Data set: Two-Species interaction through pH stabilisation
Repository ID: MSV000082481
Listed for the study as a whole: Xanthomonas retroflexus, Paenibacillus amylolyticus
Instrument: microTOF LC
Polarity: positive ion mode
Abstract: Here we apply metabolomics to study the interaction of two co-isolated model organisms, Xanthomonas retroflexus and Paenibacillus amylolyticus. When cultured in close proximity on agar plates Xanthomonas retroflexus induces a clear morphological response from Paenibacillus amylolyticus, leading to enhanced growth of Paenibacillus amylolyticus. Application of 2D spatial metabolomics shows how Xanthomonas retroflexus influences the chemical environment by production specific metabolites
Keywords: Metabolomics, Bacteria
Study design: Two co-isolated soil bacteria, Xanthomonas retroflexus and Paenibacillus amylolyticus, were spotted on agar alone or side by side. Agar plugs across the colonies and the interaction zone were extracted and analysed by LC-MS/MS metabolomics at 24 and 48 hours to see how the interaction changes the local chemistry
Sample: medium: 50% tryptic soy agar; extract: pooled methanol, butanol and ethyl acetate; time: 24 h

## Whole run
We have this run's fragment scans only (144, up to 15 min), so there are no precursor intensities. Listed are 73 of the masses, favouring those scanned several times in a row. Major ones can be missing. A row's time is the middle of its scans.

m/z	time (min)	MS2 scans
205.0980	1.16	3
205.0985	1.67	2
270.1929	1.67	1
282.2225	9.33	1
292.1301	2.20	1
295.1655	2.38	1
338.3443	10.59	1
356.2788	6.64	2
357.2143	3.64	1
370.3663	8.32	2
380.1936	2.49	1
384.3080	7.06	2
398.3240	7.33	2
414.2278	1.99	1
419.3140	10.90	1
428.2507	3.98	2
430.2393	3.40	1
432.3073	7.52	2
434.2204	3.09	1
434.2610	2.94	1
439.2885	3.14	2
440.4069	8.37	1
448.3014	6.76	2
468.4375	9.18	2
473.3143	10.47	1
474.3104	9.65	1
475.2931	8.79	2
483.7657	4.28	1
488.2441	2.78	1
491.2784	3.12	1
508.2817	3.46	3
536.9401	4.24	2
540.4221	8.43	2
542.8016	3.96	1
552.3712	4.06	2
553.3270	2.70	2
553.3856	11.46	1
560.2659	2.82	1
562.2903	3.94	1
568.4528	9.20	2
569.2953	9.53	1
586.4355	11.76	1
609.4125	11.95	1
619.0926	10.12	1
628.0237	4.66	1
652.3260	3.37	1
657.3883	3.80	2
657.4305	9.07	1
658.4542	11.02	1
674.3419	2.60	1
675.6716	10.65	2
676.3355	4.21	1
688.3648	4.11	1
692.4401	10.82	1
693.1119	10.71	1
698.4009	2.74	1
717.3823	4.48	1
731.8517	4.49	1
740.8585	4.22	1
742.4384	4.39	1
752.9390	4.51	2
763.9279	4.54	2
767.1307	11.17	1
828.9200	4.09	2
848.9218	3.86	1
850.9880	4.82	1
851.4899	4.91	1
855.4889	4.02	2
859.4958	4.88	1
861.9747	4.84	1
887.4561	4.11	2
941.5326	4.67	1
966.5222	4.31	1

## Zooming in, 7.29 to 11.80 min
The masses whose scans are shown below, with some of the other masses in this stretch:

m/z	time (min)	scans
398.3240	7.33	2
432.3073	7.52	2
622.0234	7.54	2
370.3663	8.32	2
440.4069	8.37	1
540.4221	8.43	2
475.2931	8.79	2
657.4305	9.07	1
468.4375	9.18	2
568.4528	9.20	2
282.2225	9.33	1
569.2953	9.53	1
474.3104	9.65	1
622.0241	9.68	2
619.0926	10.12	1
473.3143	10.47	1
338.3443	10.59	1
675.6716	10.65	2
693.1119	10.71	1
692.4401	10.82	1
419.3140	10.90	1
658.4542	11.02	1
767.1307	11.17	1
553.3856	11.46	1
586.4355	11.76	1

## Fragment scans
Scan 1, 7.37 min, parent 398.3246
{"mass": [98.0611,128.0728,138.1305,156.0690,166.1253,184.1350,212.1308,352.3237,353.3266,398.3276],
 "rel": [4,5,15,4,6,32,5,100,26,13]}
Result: Best ion formula, uncertain: C23H44NO4+. (p = 0.75).
Annotated peaks: 98.0611 C5H8NO+; 128.0728 C6H10NO2+; 166.1253 C10H16NO+; 184.1350 C10H18NO2+; 212.1308 C11H18NO3+; 352.3237 C22H42NO2+; 398.3276 C23H44NO4+ (precursor)

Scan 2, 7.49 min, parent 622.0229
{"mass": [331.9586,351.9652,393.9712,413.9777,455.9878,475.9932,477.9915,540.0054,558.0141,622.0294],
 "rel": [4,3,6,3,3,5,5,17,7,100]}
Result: Reads as inorganic or metal-containing ion. A better scan would help confirm this. (p = 0.74)

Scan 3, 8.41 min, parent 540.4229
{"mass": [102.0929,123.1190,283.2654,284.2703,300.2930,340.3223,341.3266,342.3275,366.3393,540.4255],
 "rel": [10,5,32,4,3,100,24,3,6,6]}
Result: Ion C31H58NO6+, likely [M+H]+ of C31H57NO6; structure open. (p = 0.81). Likely class: Fatty Acyls.
Possible structures for C31H57NO6 [M+H]+ (probability): 23% CCCCCCCCCCCCCCCC(=O)OCCN1C(C)(C)CC(OC(=O)CCC(=O)O)CC1(C)C (in silico); 77% other
Annotated peaks: 102.0929 C5H12NO+; 123.1190 C9H15+; 283.2654 C18H35O2+; 340.3223 C21H42NO2+; 366.3393 C23H44NO2+; 540.4255 C31H58NO6+ (precursor)

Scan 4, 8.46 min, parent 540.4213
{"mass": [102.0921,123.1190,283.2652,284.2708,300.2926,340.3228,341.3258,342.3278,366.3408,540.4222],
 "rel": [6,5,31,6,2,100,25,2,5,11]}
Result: Ion C31H58NO6+, likely [M+H]+ of C31H57NO6; structure open. A better scan would help confirm this. (p = 0.72).
Possible structures for C31H57NO6 [M+H]+ (probability): 18% CCCCCCCCCCCCCCCC(=O)OCCN1C(C)(C)CC(OC(=O)CCC(=O)O)CC1(C)C (in silico); 82% other
Annotated peaks: 102.0921 C5H12NO+; 123.1190 C9H15+; 283.2652 C18H35O2+; 340.3228 C21H42NO2+; 366.3408 C23H44NO2+

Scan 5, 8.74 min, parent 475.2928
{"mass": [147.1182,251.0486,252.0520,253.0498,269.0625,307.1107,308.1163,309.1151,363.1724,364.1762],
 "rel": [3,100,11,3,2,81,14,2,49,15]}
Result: [M+H]+ of C28H43O4P; best candidate, uncertain: bis(2,4-ditert-butylphenyl) hydrogen phosphate, CC(C)(C)c1ccc(OP(=O)(O)Oc2ccc(C(C)(C)C)cc2C(C)(C)C)c(C(C)(C)C)c1. (p = 0.56). Likely class: Organic phosphoric acids and derivatives.
Possible structures for C28H43O4P [M+H]+ (probability): 56% bis(2,4-ditert-butylphenyl) hydrogen phosphate, CC(C)(C)c1ccc(OP(=O)(O)Oc2ccc(C(C)(C)C)cc2C(C)(C)C)c(C(C)(C)C)c1; 44% other
Annotated peaks: 307.1107 C16H20O4P+; 363.1724 C20H28O4P+

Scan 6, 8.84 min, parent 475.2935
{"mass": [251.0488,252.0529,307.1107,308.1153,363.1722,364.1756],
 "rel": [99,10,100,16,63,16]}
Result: [M+H]+ of C28H43O4P; best candidate, uncertain: bis(2,4-ditert-butylphenyl) hydrogen phosphate, CC(C)(C)c1ccc(OP(=O)(O)Oc2ccc(C(C)(C)C)cc2C(C)(C)C)c(C(C)(C)C)c1. (p = 0.57). Likely class: Organic phosphoric acids and derivatives.
Possible structures for C28H43O4P [M+H]+ (probability): 57% bis(2,4-ditert-butylphenyl) hydrogen phosphate, CC(C)(C)c1ccc(OP(=O)(O)Oc2ccc(C(C)(C)C)cc2C(C)(C)C)c(C(C)(C)C)c1; 43% other
Annotated peaks: 307.1107 C16H20O4P+; 363.1722 C20H28O4P+

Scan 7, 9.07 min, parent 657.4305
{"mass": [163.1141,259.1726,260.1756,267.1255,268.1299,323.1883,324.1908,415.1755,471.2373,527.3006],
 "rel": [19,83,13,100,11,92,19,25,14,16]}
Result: [M+H]+ of C39H60O8, probably CC(C)(C)c1cc(CCC(=O)OCC(CO)(CO)COC(=O)CCc2cc(C(C)(C)C)c(O)c(C(C)(C)C)c2)cc(C(C)(C)C)c1O. (p = 0.74).
Possible structures for C39H60O8 [M+H]+ (probability): 74% CC(C)(C)c1cc(CCC(=O)OCC(CO)(CO)COC(=O)CCc2cc(C(C)(C)C)c(O)c(C(C)(C)C)c2)cc(C(C)(C)C)c1O; 26% other
Annotated peaks: 163.1141 C11H15O+; 259.1726 C17H23O2+; 267.1255 C14H19O5+; 323.1883 C18H27O5+; 415.1755 C23H27O7+; 471.2373 C27H35O7+; 527.3006 C31H43O7+

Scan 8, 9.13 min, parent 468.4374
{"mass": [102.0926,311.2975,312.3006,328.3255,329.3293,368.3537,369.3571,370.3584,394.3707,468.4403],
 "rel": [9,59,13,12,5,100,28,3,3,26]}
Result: Tentatively CCCCCCCCCCCCCCCCCC(=O)OCCN1C(C)(C)CC(O)CC1(C)C or a related isomer (C29H57NO3, [M+H]+). (p = 0.63). Likely class: Fatty Acyls.
Annotated peaks: 102.0926 C5H12NO+; 311.2975 C20H39O2+; 328.3255 C20H42NO2+; 368.3537 C23H46NO2+; 468.4403 C29H58NO3+ (precursor)

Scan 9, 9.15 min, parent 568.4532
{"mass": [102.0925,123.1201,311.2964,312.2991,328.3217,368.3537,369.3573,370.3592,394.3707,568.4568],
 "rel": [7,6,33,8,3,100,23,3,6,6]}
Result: Ion C33H62NO6+, likely [M+H]+ of C33H61NO6; structure open. (p = 0.85).
Possible structures for C33H61NO6 [M+H]+ (probability): 21% CCCCCCCCCCCCCCCCCC(=O)OCCN1C(C)(C)CC(OC(=O)CCC(=O)O)CC1(C)C (in silico); 79% other
Annotated peaks: 102.0925 C5H12NO+; 311.2964 C20H39O2+; 368.3537 C23H46NO2+; 394.3707 C25H48NO2+; 568.4568 C33H62NO6+ (precursor)

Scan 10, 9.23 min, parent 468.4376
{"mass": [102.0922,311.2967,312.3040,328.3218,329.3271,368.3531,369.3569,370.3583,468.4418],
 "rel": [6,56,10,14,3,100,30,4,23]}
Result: Tentatively CCCCCCCCCCCCCCCCCC(=O)OCCN1C(C)(C)CC(O)CC1(C)C or a related isomer (C29H57NO3, [M+H]+). (p = 0.62). Likely class: Fatty Acyls.
Annotated peaks: 102.0922 C5H12NO+; 311.2967 C20H39O2+; 328.3218 C20H42NO2+; 368.3531 C23H46NO2+; 468.4418 C29H58NO3+ (precursor)

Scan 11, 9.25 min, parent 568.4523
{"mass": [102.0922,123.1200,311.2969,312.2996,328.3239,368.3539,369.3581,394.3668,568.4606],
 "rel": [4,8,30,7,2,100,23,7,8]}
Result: Best ion formula, uncertain: C33H62NO6+. A better scan would help confirm this. (p = 0.70).
Possible structures for C33H61NO6 [M+H]+ (probability): 13% CCCCCCCCCCCCCCCCCC(=O)OCCN1C(C)(C)CC(OC(=O)CCC(=O)O)CC1(C)C (in silico); 87% other
Annotated peaks: 311.2969 C20H39O2+; 368.3539 C23H46NO2+; 394.3668 C25H48NO2+; 568.4606 C33H62NO6+ (precursor)

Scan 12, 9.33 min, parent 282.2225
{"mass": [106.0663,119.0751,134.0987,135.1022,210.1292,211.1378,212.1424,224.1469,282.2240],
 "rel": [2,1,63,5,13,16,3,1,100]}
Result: [M+H]+ of C20H27N; best candidate, uncertain: N-phenyl-4-(2,4,4-trimethylpentan-2-yl)aniline, CC(C)(C)CC(C)(C)c1ccc(Nc2ccccc2)cc1. (p = 0.58). Likely class: Benzene and substituted derivatives.
Possible structures for C20H27N [M+H]+ (probability): 58% N-phenyl-4-(2,4,4-trimethylpentan-2-yl)aniline, CC(C)(C)CC(C)(C)c1ccc(Nc2ccccc2)cc1; 10% DBDPA, CC(C)(C)c1ccc(Nc2ccc(C(C)(C)C)cc2)cc1; 6% 4-(2-methylheptan-2-yl)-N-phenylaniline, CCCCCC(C)(C)c1ccc(Nc2ccccc2)cc1; 26% other
Annotated peaks: 134.0987 C9H12N+; 210.1292 C15H16N+; 282.2240 C20H28N+ (precursor)

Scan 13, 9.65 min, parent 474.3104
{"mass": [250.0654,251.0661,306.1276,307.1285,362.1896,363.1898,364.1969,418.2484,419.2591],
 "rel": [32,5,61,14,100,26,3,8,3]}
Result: Best ion formula, uncertain: C28H45NO3P+. (p = 0.72). Likely class: Benzene and substituted derivatives.
Possible structures for C28H44NO3P [M+H]+ (probability): 18% CC(C)(C)c1ccc(OP(N)(=O)Oc2ccc(C(C)(C)C)cc2C(C)(C)C)c(C(C)(C)C)c1 (in silico); 82% other
Annotated peaks: 306.1276 C16H21NO3P+; 362.1896 C20H29NO3P+; 418.2484 C24H37NO3P+

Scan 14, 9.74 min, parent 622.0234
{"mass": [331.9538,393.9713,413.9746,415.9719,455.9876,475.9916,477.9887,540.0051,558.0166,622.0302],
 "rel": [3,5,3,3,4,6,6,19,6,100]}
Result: Reads as inorganic or metal-containing ion. A better scan would help confirm this. (p = 0.76)

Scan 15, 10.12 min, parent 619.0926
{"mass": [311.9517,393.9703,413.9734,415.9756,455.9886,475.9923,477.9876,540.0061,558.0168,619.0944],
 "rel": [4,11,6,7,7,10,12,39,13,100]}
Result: Reads as inorganic or metal-containing ion. A better scan would help confirm this. (p = 0.76)

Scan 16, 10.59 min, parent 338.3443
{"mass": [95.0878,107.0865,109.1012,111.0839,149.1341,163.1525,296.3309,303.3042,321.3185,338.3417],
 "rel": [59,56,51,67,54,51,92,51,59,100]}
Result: Tentatively the lipid FA 22:1 amide (C22H43NO, [M+H]+). (p = 0.56).
Annotated peaks: 95.0878 C7H11+; 107.0865 C8H11+; 109.1012 C8H13+; 149.1341 C11H17+; 296.3309 C20H42N+; 303.3042 C22H39+; 321.3185 C22H41O+; 338.3417 C22H44NO+ (precursor)

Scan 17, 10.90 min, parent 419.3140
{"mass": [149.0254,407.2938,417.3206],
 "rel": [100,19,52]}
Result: Best ion formula, uncertain: C26H43O4+. (p = 0.52).
Annotated peaks: 149.0254 C8H5O3+

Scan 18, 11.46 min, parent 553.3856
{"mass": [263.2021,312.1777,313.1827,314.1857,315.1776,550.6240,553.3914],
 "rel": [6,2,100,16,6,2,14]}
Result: Best ion formula, uncertain: C30H58NaO5S+. A better scan would help confirm this. (p = 0.59).
Possible structures for C30H58O5S [M+Na]+ (probability): 20% Didodecyl 3,3'-sulphinylbispropionate, CCCCCCCCCCCCOC(=O)CC[S+]([O-])CCC(=O)OCCCCCCCCCCCC; 80% other

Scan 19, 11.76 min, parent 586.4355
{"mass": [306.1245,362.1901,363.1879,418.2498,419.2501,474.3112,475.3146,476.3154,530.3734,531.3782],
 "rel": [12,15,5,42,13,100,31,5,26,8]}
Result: Ion C36H61NO3P+, likely [M+H]+ of C36H60NO3P; structure open. (p = 0.83). Likely class: Benzene and substituted derivatives.
Possible structures for C36H60NO3P [M+H]+ (probability): 11% CCCCN(CCCC)P(=O)(Oc1ccc(C(C)(C)C)cc1C(C)(C)C)Oc1ccc(C(C)(C)C)cc1C(C)(C)C (in silico); 3% CC(C)(C)c1cc(C(C)(C)C)c(OP(N)(=O)Oc2c(C(C)(C)C)cc(C(C)(C)C)cc2C(C)(C)C)c(C(C)(C)C)c1 (in silico); 86% other
Annotated peaks: 306.1245 C16H21NO3P+; 362.1901 C20H29NO3P+; 418.2498 C24H37NO3P+; 474.3112 C28H45NO3P+; 530.3734 C32H53NO3P+

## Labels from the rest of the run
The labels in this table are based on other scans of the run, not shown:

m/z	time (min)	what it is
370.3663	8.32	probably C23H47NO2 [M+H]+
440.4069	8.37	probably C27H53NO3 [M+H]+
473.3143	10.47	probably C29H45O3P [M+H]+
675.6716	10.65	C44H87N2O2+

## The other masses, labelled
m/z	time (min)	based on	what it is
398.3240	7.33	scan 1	tentatively C23H44NO4+
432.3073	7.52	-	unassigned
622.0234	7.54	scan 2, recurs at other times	probably an inorganic or metal-containing ion (perhaps background, or a peak's tail)
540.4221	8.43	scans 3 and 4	probably C31H57NO6 [M+H]+
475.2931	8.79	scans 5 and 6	tentatively bis(2,4-ditert-butylphenyl) hydrogen phosphate, C28H43O4P [M+H]+, usually a lab contaminant
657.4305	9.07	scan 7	likely CC(C)(C)c1cc(CCC(=O)OCC(CO)(CO)COC(=O)CCc2cc(C(C)(C)C)c(O)c(C(C)(C)C)c2)cc(C(C)(C)C)c1O, C39H60O8 [M+H]+, usually a lab contaminant
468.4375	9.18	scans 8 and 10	tentatively CCCCCCCCCCCCCCCCCC(=O)OCCN1C(C)(C)CC(O)CC1(C)C or an isomer, C29H57NO3 [M+H]+, usually a lab contaminant
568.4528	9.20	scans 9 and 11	probably C33H61NO6 [M+H]+
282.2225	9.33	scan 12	tentatively N-phenyl-4-(2,4,4-trimethylpentan-2-yl)aniline, C20H27N [M+H]+, usually a lab contaminant
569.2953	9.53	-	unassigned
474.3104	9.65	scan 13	tentatively C28H45NO3P+
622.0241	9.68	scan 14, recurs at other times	probably an inorganic or metal-containing ion (perhaps background, or a peak's tail)
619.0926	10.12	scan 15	probably an inorganic or metal-containing ion
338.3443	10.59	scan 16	tentatively FA 22:1 amide, C22H43NO [M+H]+, usually a lab contaminant
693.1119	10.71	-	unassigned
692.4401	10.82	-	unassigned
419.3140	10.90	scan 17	tentatively C26H43O4+
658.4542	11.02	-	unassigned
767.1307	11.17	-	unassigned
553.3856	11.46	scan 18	tentatively C30H58NaO5S+
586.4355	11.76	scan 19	probably C36H60NO3P [M+H]+